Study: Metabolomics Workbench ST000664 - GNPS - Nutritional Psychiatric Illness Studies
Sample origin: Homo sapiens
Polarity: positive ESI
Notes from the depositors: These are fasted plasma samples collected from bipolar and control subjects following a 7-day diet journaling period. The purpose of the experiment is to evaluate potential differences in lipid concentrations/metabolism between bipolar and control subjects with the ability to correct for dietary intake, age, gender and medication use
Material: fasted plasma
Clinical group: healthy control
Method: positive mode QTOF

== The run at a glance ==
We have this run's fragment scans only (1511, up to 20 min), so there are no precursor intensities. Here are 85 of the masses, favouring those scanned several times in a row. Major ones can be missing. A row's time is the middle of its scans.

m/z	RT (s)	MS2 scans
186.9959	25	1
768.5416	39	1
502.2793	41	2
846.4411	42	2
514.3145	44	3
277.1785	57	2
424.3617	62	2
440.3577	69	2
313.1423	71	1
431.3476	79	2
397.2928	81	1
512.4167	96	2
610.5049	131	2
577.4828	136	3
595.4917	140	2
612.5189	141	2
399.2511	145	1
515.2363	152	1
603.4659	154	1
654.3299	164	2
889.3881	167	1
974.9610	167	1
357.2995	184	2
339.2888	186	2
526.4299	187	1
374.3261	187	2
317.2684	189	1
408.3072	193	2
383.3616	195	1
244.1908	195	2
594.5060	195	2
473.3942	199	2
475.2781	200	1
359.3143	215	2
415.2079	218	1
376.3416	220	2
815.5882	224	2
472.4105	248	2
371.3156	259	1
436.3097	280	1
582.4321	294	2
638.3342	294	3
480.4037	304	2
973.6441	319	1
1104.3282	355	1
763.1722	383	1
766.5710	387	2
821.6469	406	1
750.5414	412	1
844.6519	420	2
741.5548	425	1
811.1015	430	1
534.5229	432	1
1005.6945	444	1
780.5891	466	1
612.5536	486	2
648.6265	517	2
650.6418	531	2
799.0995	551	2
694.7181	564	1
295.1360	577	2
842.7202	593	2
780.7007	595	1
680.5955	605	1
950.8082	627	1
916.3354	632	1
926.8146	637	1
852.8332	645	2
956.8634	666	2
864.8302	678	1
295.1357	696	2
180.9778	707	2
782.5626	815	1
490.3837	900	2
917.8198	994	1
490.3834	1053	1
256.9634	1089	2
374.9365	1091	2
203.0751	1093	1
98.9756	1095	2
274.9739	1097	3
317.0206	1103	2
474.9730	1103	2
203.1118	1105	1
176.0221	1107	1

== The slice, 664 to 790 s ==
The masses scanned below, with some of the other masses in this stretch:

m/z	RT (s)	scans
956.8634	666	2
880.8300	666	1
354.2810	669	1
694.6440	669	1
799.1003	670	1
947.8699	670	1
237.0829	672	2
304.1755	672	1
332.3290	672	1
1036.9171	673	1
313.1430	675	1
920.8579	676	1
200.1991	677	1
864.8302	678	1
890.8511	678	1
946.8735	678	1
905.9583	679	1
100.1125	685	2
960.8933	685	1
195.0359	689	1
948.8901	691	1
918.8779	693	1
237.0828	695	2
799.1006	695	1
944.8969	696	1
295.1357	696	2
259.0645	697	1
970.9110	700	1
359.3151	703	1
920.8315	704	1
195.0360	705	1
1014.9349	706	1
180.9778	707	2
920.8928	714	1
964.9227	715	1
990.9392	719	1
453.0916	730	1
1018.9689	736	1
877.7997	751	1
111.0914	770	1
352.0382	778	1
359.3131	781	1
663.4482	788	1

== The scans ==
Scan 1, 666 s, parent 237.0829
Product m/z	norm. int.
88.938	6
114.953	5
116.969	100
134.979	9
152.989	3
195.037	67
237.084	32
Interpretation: Likely inorganic or metal-containing ion. Estimated probability 0.93.

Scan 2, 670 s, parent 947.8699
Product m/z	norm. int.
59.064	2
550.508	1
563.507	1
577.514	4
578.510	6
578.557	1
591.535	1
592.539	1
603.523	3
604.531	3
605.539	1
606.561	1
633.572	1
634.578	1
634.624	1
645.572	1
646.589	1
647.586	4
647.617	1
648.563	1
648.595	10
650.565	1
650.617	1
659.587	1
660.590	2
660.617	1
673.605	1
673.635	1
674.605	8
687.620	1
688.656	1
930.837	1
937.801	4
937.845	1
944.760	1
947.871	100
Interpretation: Ion formula probably C59H115N2O6+. This ion alone may not settle the call. Estimated probability 0.80.

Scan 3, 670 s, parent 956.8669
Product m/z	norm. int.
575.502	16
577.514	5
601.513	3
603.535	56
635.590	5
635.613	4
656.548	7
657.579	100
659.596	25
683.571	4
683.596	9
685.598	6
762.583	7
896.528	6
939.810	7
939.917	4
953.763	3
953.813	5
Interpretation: Ion formula probably C61H114NO6+. This scan alone may not settle the call.

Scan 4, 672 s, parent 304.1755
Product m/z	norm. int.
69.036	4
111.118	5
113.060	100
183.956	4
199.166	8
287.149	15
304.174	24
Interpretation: Low-mass fragments fit 113.060 C6H9O2+. Formula candidates: C14H26NO6+, score 0.68. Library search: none.

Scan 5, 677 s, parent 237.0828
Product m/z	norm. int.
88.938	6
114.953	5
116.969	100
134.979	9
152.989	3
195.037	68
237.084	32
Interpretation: Likely inorganic or metal-containing ion. Estimated probability 0.93.

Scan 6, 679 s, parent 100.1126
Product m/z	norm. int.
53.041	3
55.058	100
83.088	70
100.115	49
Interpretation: Composition C6H14N+; not identified further.

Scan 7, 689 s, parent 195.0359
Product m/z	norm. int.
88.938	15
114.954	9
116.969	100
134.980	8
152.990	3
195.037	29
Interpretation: Likely inorganic or metal-containing ion. Estimated probability 0.80.

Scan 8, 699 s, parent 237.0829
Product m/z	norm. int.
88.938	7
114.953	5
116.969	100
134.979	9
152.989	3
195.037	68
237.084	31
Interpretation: Likely inorganic or metal-containing ion. Estimated probability 0.93.

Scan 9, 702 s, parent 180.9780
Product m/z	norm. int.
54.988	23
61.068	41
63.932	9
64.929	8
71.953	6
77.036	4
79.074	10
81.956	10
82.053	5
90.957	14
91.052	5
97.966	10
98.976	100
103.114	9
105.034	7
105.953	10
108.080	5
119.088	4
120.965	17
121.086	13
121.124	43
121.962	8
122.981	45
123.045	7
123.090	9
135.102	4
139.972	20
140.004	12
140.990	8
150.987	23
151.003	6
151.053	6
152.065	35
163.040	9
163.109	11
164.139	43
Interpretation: Likely inorganic or metal-containing ion. This scan alone may not settle the call. Estimated probability 0.76.

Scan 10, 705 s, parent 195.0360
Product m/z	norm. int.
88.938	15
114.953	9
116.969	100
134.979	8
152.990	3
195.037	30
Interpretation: Likely inorganic or metal-containing ion. Estimated probability 0.80.

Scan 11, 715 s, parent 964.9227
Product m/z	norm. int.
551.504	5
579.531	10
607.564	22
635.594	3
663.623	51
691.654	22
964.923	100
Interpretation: Composition C61H122NO6+; not identified further. This scan alone may not settle the call.

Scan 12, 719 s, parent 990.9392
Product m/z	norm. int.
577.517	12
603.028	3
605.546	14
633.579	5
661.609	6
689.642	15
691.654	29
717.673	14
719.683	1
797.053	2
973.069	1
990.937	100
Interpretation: Composition C63H124NO6+; not identified further.

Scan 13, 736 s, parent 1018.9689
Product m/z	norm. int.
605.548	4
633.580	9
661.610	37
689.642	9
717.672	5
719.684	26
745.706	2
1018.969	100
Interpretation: Composition C65H128NO6+; not identified further. Estimated probability 0.99. Class: Glycerolipids.

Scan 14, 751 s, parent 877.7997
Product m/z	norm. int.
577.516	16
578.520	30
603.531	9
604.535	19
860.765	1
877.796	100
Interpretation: Ion formula probably C55H106NO6+. What was isolated is the M+1 isotope of that ion.

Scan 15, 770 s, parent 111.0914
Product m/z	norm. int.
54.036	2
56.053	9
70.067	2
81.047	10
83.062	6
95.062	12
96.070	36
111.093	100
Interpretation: Ion formula probably C6H11N2+. The call may need more than this one scan.

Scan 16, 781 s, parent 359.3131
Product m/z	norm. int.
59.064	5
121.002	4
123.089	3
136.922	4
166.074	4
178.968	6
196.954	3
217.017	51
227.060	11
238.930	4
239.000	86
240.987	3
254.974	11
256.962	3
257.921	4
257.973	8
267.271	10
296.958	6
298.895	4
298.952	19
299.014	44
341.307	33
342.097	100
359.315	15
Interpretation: Composition C21H43O4+; not identified further. This scan alone may not settle the call.

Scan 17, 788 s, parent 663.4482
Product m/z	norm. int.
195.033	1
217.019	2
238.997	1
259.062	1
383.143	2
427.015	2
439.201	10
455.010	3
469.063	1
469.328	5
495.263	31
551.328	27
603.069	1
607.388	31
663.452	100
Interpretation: Neutral losses: C4H8 to 607.388. Ion formula probably C42H64O4P+. The call may need more than this one scan.

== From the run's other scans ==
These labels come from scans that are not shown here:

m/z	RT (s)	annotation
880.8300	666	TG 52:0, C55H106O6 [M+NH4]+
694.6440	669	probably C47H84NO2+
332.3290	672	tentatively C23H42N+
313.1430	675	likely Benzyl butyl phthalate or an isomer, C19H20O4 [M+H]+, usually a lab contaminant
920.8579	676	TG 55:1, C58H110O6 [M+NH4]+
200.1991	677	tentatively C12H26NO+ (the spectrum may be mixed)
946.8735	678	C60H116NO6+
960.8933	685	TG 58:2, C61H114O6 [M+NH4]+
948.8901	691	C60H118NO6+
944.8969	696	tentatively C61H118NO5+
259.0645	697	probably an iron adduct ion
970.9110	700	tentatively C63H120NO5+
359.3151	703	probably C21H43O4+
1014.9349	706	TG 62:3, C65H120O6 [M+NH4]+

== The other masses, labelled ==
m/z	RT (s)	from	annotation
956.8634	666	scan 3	tentatively C61H114NO6+
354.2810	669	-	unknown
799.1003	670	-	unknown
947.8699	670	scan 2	tentatively C59H115N2O6+
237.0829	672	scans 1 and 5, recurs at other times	probably an inorganic or metal-containing ion (perhaps background, or a peak's tail)
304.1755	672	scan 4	unknown
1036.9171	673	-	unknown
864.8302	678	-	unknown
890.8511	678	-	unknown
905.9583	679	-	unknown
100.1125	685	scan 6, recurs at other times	probably C6H14N+ (perhaps background, or a peak's tail)
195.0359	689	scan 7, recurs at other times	probably an inorganic or metal-containing ion (perhaps background, or a peak's tail)
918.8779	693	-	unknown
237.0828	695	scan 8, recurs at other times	probably an inorganic or metal-containing ion (perhaps background, or a peak's tail)
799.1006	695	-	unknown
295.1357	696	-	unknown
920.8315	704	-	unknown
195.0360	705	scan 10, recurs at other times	probably an inorganic or metal-containing ion (perhaps background, or a peak's tail)
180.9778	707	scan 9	probably an inorganic or metal-containing ion
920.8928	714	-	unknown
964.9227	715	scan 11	probably C61H122NO6+
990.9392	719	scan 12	probably C63H124NO6+
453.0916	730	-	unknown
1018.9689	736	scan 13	C65H128NO6+
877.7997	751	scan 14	perhaps an isotope peak of C55H106NO6+
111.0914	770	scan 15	tentatively C6H11N2+
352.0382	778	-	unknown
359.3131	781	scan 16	probably C21H43O4+
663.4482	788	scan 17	tentatively C42H64O4P+